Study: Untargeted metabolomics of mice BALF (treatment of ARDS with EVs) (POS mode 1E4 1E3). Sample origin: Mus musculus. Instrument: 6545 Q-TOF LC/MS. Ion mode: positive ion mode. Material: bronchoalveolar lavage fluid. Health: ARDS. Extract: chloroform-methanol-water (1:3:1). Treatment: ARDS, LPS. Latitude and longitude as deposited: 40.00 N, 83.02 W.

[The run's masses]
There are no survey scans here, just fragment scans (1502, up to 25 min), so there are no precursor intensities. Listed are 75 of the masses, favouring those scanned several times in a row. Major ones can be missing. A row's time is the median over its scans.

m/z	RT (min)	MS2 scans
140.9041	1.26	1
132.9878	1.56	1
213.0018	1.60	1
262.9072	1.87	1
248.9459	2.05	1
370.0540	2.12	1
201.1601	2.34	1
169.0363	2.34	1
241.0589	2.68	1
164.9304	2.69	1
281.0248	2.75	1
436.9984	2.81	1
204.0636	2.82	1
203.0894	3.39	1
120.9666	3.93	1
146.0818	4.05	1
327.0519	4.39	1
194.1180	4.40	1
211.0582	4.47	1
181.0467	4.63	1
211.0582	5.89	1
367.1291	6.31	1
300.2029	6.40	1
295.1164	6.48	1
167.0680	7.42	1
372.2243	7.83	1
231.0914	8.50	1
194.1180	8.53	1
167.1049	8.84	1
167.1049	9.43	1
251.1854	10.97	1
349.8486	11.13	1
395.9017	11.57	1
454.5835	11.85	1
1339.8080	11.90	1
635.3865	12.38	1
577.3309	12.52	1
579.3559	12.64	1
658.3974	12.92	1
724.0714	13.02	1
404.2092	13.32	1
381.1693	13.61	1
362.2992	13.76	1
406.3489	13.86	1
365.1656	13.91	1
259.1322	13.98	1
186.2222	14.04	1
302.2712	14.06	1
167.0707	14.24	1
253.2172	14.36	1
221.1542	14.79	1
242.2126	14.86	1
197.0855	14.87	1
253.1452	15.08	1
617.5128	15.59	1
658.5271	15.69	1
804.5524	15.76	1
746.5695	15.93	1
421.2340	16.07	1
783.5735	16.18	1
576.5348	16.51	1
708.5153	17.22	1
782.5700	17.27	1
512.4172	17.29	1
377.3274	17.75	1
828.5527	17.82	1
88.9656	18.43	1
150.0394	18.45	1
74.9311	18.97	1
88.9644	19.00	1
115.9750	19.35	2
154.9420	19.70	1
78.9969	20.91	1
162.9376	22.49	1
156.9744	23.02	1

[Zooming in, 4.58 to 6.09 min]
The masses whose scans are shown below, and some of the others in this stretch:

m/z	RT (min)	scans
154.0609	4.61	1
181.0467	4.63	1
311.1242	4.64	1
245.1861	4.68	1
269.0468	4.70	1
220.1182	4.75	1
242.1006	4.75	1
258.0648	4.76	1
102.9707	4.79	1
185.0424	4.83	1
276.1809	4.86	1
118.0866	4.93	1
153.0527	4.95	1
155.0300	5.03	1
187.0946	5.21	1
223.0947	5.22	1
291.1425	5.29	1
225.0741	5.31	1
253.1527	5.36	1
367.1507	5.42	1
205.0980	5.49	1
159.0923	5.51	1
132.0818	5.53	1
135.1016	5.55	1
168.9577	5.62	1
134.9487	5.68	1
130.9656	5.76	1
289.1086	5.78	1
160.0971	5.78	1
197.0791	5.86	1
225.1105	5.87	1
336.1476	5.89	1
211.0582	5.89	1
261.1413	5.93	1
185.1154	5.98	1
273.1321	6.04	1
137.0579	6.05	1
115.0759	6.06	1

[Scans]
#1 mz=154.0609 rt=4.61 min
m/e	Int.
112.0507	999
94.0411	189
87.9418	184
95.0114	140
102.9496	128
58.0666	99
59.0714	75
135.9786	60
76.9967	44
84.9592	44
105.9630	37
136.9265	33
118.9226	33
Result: Tentative composition C6H8N3O2+.
Assigned peaks:
- m/z 94.0411 C4H4N3+ (C2H4O2 lost)
- m/z 112.0507 C4H6N3O+ (C2H2O lost)

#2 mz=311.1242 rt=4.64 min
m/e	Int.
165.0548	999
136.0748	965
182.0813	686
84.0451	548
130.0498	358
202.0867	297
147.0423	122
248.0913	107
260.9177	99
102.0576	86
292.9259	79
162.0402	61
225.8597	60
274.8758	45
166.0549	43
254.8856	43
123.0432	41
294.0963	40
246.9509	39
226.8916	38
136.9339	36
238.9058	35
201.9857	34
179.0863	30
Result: Level 2: Glutamyltyrosine | C14H18N2O6 | [M+H]+ | NC(CCC(O)=NC(Cc1ccc(O)cc1)C(=O)O)C(=O)O.
Assigned peaks:
- m/z 84.0451 C4H6NO+
- m/z 123.0432 C7H7O2+
- m/z 130.0498 C5H8NO3+
- m/z 136.0748 C8H10NO+ tyrosine immonium
- m/z 165.0548 C9H9O3+ (piece *C(Cc1ccc(O)cc1)C(=O)O)
- m/z 182.0813 C9H12NO3+
- m/z 202.0867 C12H12NO2+
- m/z 248.0913 C13H14NO4+ (CH5NO2 lost)
- m/z 294.0963 C14H16NO6+ (NH3 lost)

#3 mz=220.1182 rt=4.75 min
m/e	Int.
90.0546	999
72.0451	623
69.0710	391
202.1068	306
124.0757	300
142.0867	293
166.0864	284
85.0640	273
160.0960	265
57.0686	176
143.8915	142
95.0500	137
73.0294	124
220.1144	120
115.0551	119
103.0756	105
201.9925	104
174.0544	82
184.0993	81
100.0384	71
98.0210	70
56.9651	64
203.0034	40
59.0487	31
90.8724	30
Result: Formula C9H17NO5, ion [M+H]+. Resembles pantothenic acid (CC(C)(CO)C(O)C(=O)NCCC(=O)O) but not peak for peak; possibly an isomer.
Assigned peaks:
- m/z 57.0686 C4H9+
- m/z 59.0487 C3H7O+
- m/z 69.0710 C5H9+
- m/z 72.0451 C3H6NO+
- m/z 73.0294 C3H5O2+
- m/z 85.0640 C5H9O+
- m/z 90.0546 C3H8NO2+
- m/z 95.0500 C6H7O+
- m/z 100.0384 C4H6NO2+
- m/z 103.0756 C5H11O2+
- m/z 124.0757 C7H10NO+
- m/z 142.0867 C7H12NO2+ (C2H6O3 lost)
- m/z 160.0960 C7H14NO3+ (C2H4O2 lost)
- m/z 166.0864 C9H12NO2+ (3 H2O lost)
- m/z 202.1068 C9H16NO4+ (H2O lost)

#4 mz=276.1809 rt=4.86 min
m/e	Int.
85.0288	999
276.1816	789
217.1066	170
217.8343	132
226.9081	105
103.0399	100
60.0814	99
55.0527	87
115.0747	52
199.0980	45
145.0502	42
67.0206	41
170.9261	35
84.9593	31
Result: [M+H]+ of CAR 6:0;O, C13H25NO5 (rule-based lipid annotation).
Assigned peaks:
- m/z 60.0814 C3H10N+
- m/z 85.0288 C4H5O2+
- m/z 103.0399 C4H7O3+
- m/z 115.0747 C6H11O2+
- m/z 145.0502 C6H9O4+
- m/z 199.0980 C10H15O4+
- m/z 217.1066 C10H17O5+ (C3H9N lost)
- m/z 276.1816 precursor

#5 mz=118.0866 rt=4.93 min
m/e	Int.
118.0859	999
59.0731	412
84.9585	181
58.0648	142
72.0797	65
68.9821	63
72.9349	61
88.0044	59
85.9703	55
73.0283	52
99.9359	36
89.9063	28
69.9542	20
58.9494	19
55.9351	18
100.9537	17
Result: Ion formula C5H12NO2+; adduct and structure open. Class: Carboxylic acids and derivatives.
Assigned peaks:
- m/z 58.0648 C3H8N+ (C2H4O2 lost)
- m/z 72.0797 C4H10N+ (CH2O2 lost)
- m/z 73.0283 C3H5O2+ (C2H7N lost)
- m/z 118.0859 precursor

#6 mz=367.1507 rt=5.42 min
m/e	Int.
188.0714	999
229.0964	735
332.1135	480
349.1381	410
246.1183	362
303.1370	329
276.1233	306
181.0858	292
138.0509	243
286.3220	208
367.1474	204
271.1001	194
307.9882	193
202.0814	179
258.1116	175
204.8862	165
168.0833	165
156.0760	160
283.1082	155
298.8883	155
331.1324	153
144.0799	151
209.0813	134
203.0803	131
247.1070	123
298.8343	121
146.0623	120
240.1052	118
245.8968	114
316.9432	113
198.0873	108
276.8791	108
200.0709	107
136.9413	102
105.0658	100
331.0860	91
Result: Tentative composition C17H23N2O7+.
Assigned peaks:
- m/z 105.0658 C3H9N2O2+
- m/z 144.0799 C10H10N+
- m/z 181.0858 C10H13O3+
- m/z 188.0714 C11H10NO2+
- m/z 200.0709 C12H10NO2+
- m/z 203.0803 C11H11N2O2+
- m/z 209.0813 C11H13O4+
- m/z 229.0964 C13H13N2O2+
- m/z 247.1070 C13H15N2O3+
- m/z 258.1116 C15H16NO3+
- m/z 276.1233 C15H18NO4+ (C2H5NO3 lost)
- m/z 283.1082 C16H15N2O3+
- m/z 332.1135 C17H18NO6+ (H2O + NH3 lost)
- m/z 349.1381 C17H21N2O6+ (H2O lost)
- m/z 367.1474 precursor

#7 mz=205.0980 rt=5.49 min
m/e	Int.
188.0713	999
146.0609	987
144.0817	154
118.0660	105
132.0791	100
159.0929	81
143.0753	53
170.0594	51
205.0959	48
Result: Tryptophan, C11H12N2O2, [M+H]+, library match (level 2). SMILES NC(Cc1c[nH]c2ccccc12)C(=O)O The spectrum does not separate it from O=C(O)CNCc1c[nH]c2ccccc12.
Assigned peaks:
- m/z 118.0660 C8H8N+ (C3H5NO2 lost)
- m/z 144.0817 C10H10N+ (CH3NO2 lost)
- m/z 146.0609 C9H8NO+ (C2H5NO lost)
- m/z 159.0929 C10H11N2+ (CH2O2 lost)
- m/z 170.0594 C11H8NO+ (H2O + NH3 lost)
- m/z 188.0713 C11H10NO2+ (NH3 lost)
- m/z 205.0959 precursor

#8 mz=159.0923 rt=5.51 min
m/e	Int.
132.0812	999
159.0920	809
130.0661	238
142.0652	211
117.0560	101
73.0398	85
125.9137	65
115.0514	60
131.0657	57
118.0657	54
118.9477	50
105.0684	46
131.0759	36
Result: C10H11N2+; most likely C10H10N2 as [M+H]+. No structure assigned.
Assigned peaks:
- m/z 118.0657 C8H8N+ (C2H3N lost)
- m/z 130.0661 C9H8N+ (CH3N lost)
- m/z 132.0812 C9H10N+ (HCN lost)
- m/z 142.0652 C10H8N+ (NH3 lost)
- m/z 159.0920 precursor
Chance of each structure for C10H10N2 [M+H]+:
- 1,2,3,4-tetrahydropyrrolo[2,3-b]indole, c1ccc2c3c([nH]c2c1)NCC3, p=0.15
- other, p=0.85

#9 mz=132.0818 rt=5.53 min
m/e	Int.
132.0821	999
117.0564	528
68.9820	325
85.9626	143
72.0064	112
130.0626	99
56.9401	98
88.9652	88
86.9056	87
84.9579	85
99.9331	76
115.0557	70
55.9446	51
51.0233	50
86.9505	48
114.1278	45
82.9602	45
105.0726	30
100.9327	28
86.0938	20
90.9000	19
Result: Tentative composition C9H10N+.

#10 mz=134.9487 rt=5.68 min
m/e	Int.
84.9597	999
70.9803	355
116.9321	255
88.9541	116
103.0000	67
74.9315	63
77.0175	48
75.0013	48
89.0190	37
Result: Reads as inorganic or metal-containing ion.

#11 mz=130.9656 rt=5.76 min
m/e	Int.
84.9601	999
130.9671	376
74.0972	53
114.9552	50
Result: Precursor loses CH2O2 to 84.9601.

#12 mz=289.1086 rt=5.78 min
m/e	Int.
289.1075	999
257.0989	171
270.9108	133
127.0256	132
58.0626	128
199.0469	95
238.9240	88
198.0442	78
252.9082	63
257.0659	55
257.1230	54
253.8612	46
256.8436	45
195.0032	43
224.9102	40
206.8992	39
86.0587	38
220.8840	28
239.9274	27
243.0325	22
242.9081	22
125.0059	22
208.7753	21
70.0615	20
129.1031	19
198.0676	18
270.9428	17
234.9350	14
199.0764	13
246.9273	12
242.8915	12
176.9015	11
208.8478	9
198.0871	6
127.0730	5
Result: Precursor loses C3H9NO2 to 198.0442.

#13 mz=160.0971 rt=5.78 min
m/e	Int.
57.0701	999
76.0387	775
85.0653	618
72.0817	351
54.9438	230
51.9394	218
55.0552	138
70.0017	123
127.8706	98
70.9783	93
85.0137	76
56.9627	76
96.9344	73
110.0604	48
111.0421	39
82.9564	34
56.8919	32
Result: C7H14NO3+; most likely C7H13NO3 as [M+H]+. No structure assigned.
Assigned peaks:
- m/z 55.0552 C4H7+
- m/z 57.0701 C4H9+
- m/z 72.0817 C4H10N+ (C3H4O3 lost)
- m/z 76.0387 C2H6NO2+ (C5H8O lost)
- m/z 85.0653 C5H9O+ (C2H5NO2 lost)
- m/z 110.0604 C6H8NO+
Chance of each structure for C7H13NO3 [M+H]+:
- Gly-C5:0, CCCCC(=O)NCC(=O)O, p=0.20
- Isovalerylglycine, CC(C)CC(=O)NCC(=O)O, p=0.08
- other, p=0.72

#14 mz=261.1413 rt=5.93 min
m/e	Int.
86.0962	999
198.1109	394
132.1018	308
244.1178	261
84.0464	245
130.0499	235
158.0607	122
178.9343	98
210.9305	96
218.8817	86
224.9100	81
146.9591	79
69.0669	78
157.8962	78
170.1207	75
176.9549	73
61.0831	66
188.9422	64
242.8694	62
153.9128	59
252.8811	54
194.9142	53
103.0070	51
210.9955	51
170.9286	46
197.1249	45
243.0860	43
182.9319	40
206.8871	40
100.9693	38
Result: Unassigned.

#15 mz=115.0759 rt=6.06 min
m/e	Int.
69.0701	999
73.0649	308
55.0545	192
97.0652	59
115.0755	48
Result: C6H11O2+; most likely C6H10O2 as [M+H]+. No structure assigned. Class: Lactones.
Assigned peaks:
- m/z 55.0545 C4H7+ (C2H4O2 lost)
- m/z 69.0701 C5H9+ (CH2O2 lost)
- m/z 73.0649 C4H9O+ (C2H2O lost)
- m/z 97.0652 C6H9O+ (H2O lost)
- m/z 115.0755 precursor
Chance of each structure for C6H10O2 [M+H]+:
- Caprolactone, O=C1CCCCCO1, p=0.38
- 5-Hexanolide, CC1CCCC(=O)O1, p=0.07
- Gamma-Caprolactone, CCC1CCC(=O)O1, p=0.05
- other, p=0.50

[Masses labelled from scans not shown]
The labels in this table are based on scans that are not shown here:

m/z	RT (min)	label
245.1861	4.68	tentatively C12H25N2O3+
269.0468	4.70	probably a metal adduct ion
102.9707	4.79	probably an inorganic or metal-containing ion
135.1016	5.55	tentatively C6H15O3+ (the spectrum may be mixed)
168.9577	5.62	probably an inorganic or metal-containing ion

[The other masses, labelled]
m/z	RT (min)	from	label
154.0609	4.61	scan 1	tentatively C6H8N3O2+
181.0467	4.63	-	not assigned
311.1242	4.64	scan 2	putatively Glutamyltyrosine, C14H18N2O6 [M+H]+
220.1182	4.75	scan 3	tentatively pantothenic acid or an isomer, C9H17NO5 [M+H]+
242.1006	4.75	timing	probably [M+Na]+ of the molecule that gives 220.1182 (tentatively pantothenic acid or an isomer)
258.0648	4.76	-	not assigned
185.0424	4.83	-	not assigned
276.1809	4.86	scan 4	CAR 6:0;O, C13H25NO5 [M+H]+
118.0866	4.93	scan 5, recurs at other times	C5H12NO2+ (perhaps background, or a peak's tail)
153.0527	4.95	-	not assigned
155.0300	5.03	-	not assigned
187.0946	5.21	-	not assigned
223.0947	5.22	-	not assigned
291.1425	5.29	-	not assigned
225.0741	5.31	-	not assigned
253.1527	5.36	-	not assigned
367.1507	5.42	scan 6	tentatively C17H23N2O7+
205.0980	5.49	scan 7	putatively Tryptophan or an isomer, C11H12N2O2 [M+H]+
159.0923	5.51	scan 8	probably C10H10N2 [M+H]+
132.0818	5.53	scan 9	tentatively C9H10N+
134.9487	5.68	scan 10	probably an inorganic or metal-containing ion
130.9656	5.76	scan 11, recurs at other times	not assigned (perhaps background, or a peak's tail)
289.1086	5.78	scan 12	not assigned
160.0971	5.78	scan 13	probably C7H13NO3 [M+H]+
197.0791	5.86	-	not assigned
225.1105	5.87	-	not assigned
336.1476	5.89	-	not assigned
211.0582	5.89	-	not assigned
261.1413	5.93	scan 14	not assigned
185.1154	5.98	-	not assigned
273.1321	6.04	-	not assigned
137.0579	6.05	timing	probably [M+Na]+ of the molecule that gives 115.0759 (C6H10O2)
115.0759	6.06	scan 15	probably C6H10O2 [M+H]+

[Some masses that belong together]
- At 4.75 min, 2 masses probably come from one molecule, tentatively pantothenic acid or an isomer (C9H17NO5): 220.1182 [M+H]+ and 242.1006 [M+Na]+.
- At 6.06 min, 2 masses probably come from one molecule, C6H10O2: 115.0759 [M+H]+ and 137.0579 [M+Na]+.